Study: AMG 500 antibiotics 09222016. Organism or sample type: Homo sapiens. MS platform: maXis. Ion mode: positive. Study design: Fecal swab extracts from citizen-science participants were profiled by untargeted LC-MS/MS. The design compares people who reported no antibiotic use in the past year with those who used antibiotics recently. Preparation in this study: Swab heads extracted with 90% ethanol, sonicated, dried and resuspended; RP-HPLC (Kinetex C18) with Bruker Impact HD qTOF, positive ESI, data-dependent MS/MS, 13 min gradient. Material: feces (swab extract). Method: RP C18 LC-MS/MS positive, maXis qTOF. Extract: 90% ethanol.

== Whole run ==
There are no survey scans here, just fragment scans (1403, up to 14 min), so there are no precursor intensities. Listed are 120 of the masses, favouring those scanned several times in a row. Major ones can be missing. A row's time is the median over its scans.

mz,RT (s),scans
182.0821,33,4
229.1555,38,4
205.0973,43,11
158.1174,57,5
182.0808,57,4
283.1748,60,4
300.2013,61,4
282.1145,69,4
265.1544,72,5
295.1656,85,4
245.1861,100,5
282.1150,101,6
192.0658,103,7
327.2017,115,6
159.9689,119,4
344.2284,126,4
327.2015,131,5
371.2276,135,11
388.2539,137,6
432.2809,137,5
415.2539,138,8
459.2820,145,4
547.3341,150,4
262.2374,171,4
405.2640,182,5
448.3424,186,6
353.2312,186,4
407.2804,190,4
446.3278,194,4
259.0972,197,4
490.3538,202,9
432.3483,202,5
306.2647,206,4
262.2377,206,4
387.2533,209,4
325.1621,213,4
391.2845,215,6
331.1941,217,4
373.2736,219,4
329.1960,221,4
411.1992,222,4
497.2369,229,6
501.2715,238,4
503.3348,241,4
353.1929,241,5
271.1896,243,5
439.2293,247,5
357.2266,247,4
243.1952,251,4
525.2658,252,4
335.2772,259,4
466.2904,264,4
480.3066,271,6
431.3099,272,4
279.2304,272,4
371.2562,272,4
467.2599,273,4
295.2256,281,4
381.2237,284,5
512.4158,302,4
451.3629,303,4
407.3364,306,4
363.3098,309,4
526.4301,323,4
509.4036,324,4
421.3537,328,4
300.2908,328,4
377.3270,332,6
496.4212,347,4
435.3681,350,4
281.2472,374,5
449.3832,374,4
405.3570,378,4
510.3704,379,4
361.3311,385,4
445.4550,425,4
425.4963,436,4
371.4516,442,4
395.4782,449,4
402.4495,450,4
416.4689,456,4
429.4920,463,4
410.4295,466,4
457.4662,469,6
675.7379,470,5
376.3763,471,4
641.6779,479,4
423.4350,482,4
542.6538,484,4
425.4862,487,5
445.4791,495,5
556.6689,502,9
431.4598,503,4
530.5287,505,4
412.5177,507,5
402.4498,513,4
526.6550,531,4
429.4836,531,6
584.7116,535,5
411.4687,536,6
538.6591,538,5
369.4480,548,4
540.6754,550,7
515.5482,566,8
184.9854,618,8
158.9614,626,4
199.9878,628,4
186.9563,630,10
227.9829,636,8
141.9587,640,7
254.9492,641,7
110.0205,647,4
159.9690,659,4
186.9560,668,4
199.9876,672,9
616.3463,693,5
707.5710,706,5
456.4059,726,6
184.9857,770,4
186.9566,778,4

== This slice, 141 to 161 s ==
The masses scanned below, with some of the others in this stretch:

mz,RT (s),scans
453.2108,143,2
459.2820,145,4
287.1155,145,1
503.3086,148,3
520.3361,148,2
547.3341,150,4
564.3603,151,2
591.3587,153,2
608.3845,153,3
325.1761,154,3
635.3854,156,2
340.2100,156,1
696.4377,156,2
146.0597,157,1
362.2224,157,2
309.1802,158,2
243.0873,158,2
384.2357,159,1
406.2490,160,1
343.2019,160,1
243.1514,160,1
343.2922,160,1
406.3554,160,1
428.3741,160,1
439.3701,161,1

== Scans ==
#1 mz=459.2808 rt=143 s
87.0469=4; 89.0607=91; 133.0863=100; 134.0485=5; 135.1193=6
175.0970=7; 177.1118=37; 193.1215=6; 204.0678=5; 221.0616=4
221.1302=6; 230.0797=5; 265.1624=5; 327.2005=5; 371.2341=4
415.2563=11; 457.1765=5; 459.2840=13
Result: The ion is C20H43O11+.
Annotated peaks: m/z 459.2840 C20H43O11+ precursor; m/z 415.2563 C18H39O10+ (C2H4O lost); m/z 327.2005 C14H31O8+ (C6H12O3 lost); m/z 265.1624 C12H25O6+ (C8H18O5 lost); m/z 193.1215 C12H17O2+; m/z 177.1118 C8H17O4+; m/z 175.0970 C8H15O4+; m/z 133.0863 C6H13O3+; m/z 89.0607 C4H9O2+

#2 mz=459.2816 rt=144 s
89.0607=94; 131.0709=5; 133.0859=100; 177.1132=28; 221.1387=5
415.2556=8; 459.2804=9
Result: [M+H]+ of C20H42O11. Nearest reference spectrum decaethylene glycol, OCCOCCOCCOCCOCCOCCOCCOCCOCCOCCO; the fit is partial, so an isomer is as likely.
Annotated peaks: m/z 415.2556 C18H39O10+ (C2H4O lost); m/z 221.1387 C10H21O5+; m/z 177.1132 C8H17O4+; m/z 133.0859 C6H13O3+; m/z 131.0709 C6H11O3+; m/z 89.0607 C4H9O2+

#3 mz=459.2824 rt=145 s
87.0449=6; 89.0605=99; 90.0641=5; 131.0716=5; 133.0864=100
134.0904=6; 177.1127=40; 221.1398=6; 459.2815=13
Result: Neutral formula C20H42O11 ([M+H]+); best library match decaethylene glycol, SMILES OCCOCCOCCOCCOCCOCCOCCOCCOCCOCCO.
Annotated peaks: m/z 459.2815 C20H43O11+ precursor; m/z 221.1398 C10H21O5+ from *CCOCCOCCOCCOCCO; m/z 177.1127 C8H17O4+ from *CCOCCOCCOCCO; m/z 133.0864 C6H13O3+ from *CCOCCOCCO; m/z 89.0605 C4H9O2+ from *CCOCCO; m/z 87.0449 C4H7O2+

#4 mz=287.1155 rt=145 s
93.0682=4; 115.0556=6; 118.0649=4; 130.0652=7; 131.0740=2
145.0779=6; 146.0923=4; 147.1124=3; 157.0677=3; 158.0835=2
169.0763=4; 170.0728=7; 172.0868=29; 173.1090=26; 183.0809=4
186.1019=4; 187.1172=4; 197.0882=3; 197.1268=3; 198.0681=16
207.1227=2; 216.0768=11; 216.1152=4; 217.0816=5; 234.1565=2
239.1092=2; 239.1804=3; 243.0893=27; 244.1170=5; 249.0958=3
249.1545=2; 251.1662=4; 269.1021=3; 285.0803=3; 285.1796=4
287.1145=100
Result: [M+H]+ of C14H14N4O3, probably 10-(2-hydroxyethyl)-7,8-dimethylbenzo[g]pteridine-2,4-dione, Cc1cc2nc3c(=O)[nH]c(=O)nc-3n(CCO)c2cc1C.

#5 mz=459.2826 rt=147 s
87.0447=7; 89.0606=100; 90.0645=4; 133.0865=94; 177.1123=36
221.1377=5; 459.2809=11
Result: Level 3: C20H42O11 | [M+H]+ | decaethylene glycol or isomer | O(CCOCCOCCO)CCOCCOCCOCCOCCOCCOCCO.
Annotated peaks: m/z 459.2809 C20H43O11+ precursor; m/z 221.1377 C10H21O5+; m/z 177.1123 C8H17O4+; m/z 133.0865 C6H13O3+; m/z 89.0606 C4H9O2+; m/z 87.0447 C4H7O2+

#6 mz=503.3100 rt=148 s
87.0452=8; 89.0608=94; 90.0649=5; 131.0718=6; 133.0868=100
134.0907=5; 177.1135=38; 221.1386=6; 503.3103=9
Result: Level 2: undecaethylene glycol | C22H46O12 | [M+H]+ | O(CCOCCOCCOCCO)CCOCCOCCOCCOCCOCCOCCO.
Annotated peaks: m/z 503.3103 C22H47O12+ precursor; m/z 221.1386 C10H21O5+ from *CCOCCOCCOCCOCCO; m/z 133.0868 C6H13O3+ from *CCOCCOCCO; m/z 89.0608 C4H9O2+ from *CCOCCO; m/z 87.0452 C4H7O2+

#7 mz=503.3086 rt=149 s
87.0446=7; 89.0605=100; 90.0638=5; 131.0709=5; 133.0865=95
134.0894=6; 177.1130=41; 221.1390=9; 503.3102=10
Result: Neutral formula C22H46O12 ([M+H]+); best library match undecaethylene glycol, SMILES OCCOCCOCCOCCOCCOCCOCCOCCOCCOCCOCCO.
Annotated peaks: m/z 503.3102 C22H47O12+ precursor; m/z 221.1390 C10H21O5+ from *CCOCCOCCOCCOCCO; m/z 177.1130 C8H17O4+ from *CCOCCOCCOCCO; m/z 133.0865 C6H13O3+ from *CCOCCOCCO; m/z 131.0709 C6H11O3+; m/z 89.0605 C4H9O2+ from *CCOCCO; m/z 87.0446 C4H7O2+

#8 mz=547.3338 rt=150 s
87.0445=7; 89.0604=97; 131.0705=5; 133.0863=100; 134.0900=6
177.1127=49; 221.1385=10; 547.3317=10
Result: [M+H]+ of C24H50O13, probably dodecaethylene glycol, OCCOCCOCCOCCOCCOCCOCCOCCOCCOCCOCCOCCO.
Annotated peaks: m/z 547.3317 C24H51O13+ precursor; m/z 221.1385 C10H21O5+ from *CCOCCOCCOCCOCCO; m/z 177.1127 C8H17O4+ from *CCOCCOCCOCCO; m/z 133.0863 C6H13O3+ from *CCOCCOCCO; m/z 131.0705 C6H11O3+; m/z 89.0604 C4H9O2+ from *CCOCCO; m/z 87.0445 C4H7O2+
Ranked candidates for C24H50O13 [M+H]+: dodecaethylene glycol, OCCOCCOCCOCCOCCOCCOCCOCCOCCOCCOCCOCCO, p=71%; not listed, p=29%

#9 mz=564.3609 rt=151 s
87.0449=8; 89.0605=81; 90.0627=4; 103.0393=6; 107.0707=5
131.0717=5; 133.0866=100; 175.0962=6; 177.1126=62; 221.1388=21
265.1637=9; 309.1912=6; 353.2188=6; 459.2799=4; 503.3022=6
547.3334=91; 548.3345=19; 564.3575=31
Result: Elutes with scan 8, and together they fit one molecule, C24H50O13, as [M+H]+ there and [M+NH4]+ here. [M+NH4]+ of C24H50O13. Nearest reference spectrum dodecaethylene glycol, OCCOCCOCCOCCOCCOCCOCCOCCOCCOCCOCCOCCO; the fit is partial, so an isomer is as likely.
Annotated peaks: m/z 564.3575 C24H54NO13+ precursor; m/z 547.3334 C24H51O13+ (NH3 lost); m/z 503.3022 C22H47O12+ (C2H7NO lost); m/z 309.1912 C14H29O7+; m/z 265.1637 C12H25O6+; m/z 221.1388 C10H21O5+; m/z 177.1126 C8H17O4+; m/z 175.0962 C8H15O4+; m/z 133.0866 C6H13O3+; m/z 89.0605 C4H9O2+; m/z 87.0449 C4H7O2+

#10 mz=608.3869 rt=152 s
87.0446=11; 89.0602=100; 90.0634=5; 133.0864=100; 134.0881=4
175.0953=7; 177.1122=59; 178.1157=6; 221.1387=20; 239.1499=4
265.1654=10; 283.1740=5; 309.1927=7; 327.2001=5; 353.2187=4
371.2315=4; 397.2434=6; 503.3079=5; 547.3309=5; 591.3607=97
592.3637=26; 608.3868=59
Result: C26H54O14, [M+NH4]+: HO-PEG13-OH or an isomer (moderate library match). OCCOCCOCCOCCOCCOCCOCCOCCOCCOCCOCCOCCOCCO.
Annotated peaks: m/z 608.3868 C26H58NO14+ precursor; m/z 265.1654 C12H25O6+; m/z 221.1387 C10H21O5+; m/z 177.1122 C8H17O4+; m/z 133.0864 C6H13O3+; m/z 89.0602 C4H9O2+; m/z 87.0446 C4H7O2+

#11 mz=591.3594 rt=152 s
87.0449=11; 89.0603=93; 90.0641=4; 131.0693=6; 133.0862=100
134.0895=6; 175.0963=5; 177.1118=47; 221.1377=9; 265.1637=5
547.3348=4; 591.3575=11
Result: Elutes with scan 10, and together they fit one molecule, C26H54O14, as [M+NH4]+ there and [M+H]+ here. HO-PEG13-OH, C26H54O14, [M+H]+, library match (level 2). SMILES OCCOCCOCCOCCOCCOCCOCCOCCOCCOCCOCCOCCOCCO.
Annotated peaks: m/z 591.3575 C26H55O14+ precursor; m/z 265.1637 C12H25O6+ from *CCOCCOCCOCCOCCOCCO; m/z 221.1377 C10H21O5+ from *CCOCCOCCOCCOCCO; m/z 177.1118 C8H17O4+ from *CCOCCOCCOCCO; m/z 175.0963 C8H15O4+; m/z 133.0862 C6H13O3+ from *CCOCCOCCO; m/z 131.0693 C6H11O3+; m/z 89.0603 C4H9O2+ from *CCOCCO; m/z 87.0449 C4H7O2+

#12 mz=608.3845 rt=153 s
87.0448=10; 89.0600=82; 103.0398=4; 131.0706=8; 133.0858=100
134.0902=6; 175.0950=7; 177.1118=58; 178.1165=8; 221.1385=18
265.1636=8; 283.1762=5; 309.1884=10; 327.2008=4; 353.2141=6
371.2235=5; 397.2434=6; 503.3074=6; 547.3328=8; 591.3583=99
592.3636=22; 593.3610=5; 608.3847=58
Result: Appears at about the same time as scan 11, and together they fit one molecule, C26H54O14, as [M+H]+ there and [M+NH4]+ here. [M+NH4]+ of C26H54O14. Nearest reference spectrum HO-PEG13-OH, OCCOCCOCCOCCOCCOCCOCCOCCOCCOCCOCCOCCOCCO; the fit is partial, so an isomer is as likely.
Annotated peaks: m/z 608.3847 C26H58NO14+ precursor; m/z 265.1636 C12H25O6+; m/z 221.1385 C10H21O5+; m/z 177.1118 C8H17O4+; m/z 133.0858 C6H13O3+; m/z 89.0600 C4H9O2+; m/z 87.0448 C4H7O2+

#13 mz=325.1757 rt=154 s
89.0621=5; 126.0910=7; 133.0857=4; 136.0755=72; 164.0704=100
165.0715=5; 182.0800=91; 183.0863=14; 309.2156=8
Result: Best ion formula, uncertain: C16H25N2O5+. Another ion of the same compound would help confirm this.
Annotated peaks: m/z 182.0800 C9H12NO3+ (C7H13NO2 lost); m/z 164.0704 C9H10NO2+ (C7H15NO3 lost); m/z 136.0755 C8H10NO+ (C8H15NO4 lost); m/z 133.0857 C6H13O3+ (C10H12N2O2 lost); m/z 126.0910 C7H12NO+ (C9H13NO4 lost)

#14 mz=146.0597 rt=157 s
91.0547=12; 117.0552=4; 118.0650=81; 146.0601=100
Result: The ion is C9H8NO+.
Annotated peaks: m/z 146.0601 C9H8NO+ precursor; m/z 118.0650 C8H8N+ (CO lost); m/z 91.0547 C7H7+ (C2HNO lost)

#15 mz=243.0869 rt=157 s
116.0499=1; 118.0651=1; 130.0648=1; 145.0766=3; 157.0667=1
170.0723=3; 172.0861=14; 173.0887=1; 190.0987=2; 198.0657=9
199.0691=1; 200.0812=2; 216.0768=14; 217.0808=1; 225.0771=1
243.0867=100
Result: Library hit: lumichrome; C12H10N4O2; [M+H]+; Cc1cc2nc3[nH]c(=O)[nH]c(=O)c3nc2cc1C.
Annotated peaks: m/z 243.0867 C12H11N4O2+ precursor; m/z 225.0771 C12H9N4O+ (H2O lost); m/z 216.0768 C11H10N3O2+ (HCN lost); m/z 200.0812 C11H10N3O+ (HNCO lost); m/z 198.0657 C11H8N3O+ (CH3NO lost); m/z 172.0861 C10H10N3+ (C2HNO2 lost); m/z 145.0766 C9H9N2+ (C3H2N2O2 lost); m/z 130.0648 C9H8N+ (C3H3N3O2 lost); m/z 118.0651 C8H8N+ (C4H3N3O2 lost)

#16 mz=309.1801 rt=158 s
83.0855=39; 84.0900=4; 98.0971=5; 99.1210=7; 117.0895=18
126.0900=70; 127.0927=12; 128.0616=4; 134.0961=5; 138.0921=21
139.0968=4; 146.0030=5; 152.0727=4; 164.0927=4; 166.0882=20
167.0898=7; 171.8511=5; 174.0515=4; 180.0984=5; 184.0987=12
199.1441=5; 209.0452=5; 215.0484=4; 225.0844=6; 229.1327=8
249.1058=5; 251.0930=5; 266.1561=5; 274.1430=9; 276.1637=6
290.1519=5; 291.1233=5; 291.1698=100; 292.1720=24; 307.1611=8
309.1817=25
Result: C16H25N2O4+; most likely C16H24N2O4 as [M+H]+. No structure assigned.
Annotated peaks: m/z 309.1817 C16H25N2O4+ precursor; m/z 291.1698 C16H23N2O3+ (H2O lost); m/z 274.1430 C16H20NO3+ (H2O + NH3 lost); m/z 229.1327 C14H17N2O+; m/z 199.1441 C10H19N2O2+ (C6H6O2 lost); m/z 164.0927 C6H14NO4+ (C10H11N lost); m/z 138.0921 C8H12NO+ (C8H13NO3 lost); m/z 134.0961 C9H12N+ (C7H13NO4 lost); m/z 126.0900 C7H12NO+ (C9H13NO3 lost); m/z 98.0971 C6H12N+; m/z 83.0855 C6H11+

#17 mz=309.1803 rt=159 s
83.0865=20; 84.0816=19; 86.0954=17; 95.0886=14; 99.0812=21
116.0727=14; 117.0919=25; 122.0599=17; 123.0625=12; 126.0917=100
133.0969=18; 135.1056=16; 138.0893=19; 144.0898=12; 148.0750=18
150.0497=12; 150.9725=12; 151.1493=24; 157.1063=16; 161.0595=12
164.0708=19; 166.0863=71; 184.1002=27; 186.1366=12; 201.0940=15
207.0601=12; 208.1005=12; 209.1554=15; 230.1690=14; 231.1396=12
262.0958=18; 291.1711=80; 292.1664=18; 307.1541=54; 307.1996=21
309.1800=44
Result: Best ion formula, uncertain: C16H25N2O4+.
Annotated peaks: m/z 309.1800 C16H25N2O4+ precursor; m/z 291.1711 C16H23N2O3+ (H2O lost); m/z 231.1396 C15H19O2+ (CH6N2O2 lost); m/z 166.0863 C9H12NO2+ (C7H13NO2 lost); m/z 164.0708 C9H10NO2+ (C7H15NO2 lost); m/z 161.0595 C10H9O2+ (C6H16N2O2 lost); m/z 151.1493 C11H19+ (C5H6N2O4 lost); m/z 148.0750 C9H10NO+ (C7H15NO3 lost); m/z 133.0969 C5H13N2O2+ (C11H12O2 lost); m/z 126.0917 C7H12NO+ (C9H13NO3 lost); m/z 122.0599 C7H8NO+ (C9H17NO3 lost); m/z 117.0919 C6H13O2+ (C10H12N2O2 lost); m/z 99.0812 C6H11O+; m/z 86.0954 C5H12N+; m/z 84.0816 C5H10N+; m/z 83.0865 C6H11+

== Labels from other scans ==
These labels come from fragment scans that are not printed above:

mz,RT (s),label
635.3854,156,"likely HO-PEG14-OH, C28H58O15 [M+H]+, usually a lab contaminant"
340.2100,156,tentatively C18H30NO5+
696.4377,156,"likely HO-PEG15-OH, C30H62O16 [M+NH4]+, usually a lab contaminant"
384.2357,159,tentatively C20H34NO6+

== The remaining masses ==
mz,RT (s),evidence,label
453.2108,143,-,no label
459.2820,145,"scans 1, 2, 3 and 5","putatively decaethylene glycol, C20H42O11 [M+H]+, usually a lab contaminant"
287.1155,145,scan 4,"likely 10-(2-hydroxyethyl)-7,8-dimethylbenzo[g]pteridine-2,4-dione, C14H14N4O3 [M+H]+"
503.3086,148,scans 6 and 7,"putatively undecaethylene glycol, C22H46O12 [M+H]+, usually a lab contaminant"
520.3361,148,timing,"probably [M+NH4]+ of the molecule that gives 503.3086 (putatively undecaethylene glycol), usually a lab contaminant"
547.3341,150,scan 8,"likely dodecaethylene glycol, C24H50O13 [M+H]+, usually a lab contaminant"
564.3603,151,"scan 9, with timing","probably [M+NH4]+ of the molecule that gives 547.3341 (likely dodecaethylene glycol), usually a lab contaminant"
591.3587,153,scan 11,"putatively HO-PEG13-OH, C26H54O14 [M+H]+, usually a lab contaminant"
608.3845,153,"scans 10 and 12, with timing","probably [M+NH4]+ of the molecule that gives 591.3587 (putatively HO-PEG13-OH), usually a lab contaminant"
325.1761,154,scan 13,tentatively C16H25N2O5+
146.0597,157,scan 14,C9H8NO+
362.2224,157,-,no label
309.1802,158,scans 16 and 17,probably C16H24N2O4 [M+H]+
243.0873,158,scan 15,"putatively lumichrome, C12H10N4O2 [M+H]+"
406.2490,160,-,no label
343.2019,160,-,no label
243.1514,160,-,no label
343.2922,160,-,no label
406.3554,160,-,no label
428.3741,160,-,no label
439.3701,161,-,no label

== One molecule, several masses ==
- At 148 s, 2 masses probably come from one molecule, putatively undecaethylene glycol (C22H46O12), usually a lab contaminant: 503.3086 [M+H]+ and 520.3361 [M+NH4]+.
- At 150 s, 2 masses probably come from one molecule, likely dodecaethylene glycol (C24H50O13), usually a lab contaminant: 547.3341 [M+H]+ and 564.3603 [M+NH4]+.
- At 153 s, 2 masses probably come from one molecule, putatively HO-PEG13-OH (C26H54O14), usually a lab contaminant: 591.3587 [M+H]+ and 608.3845 [M+NH4]+.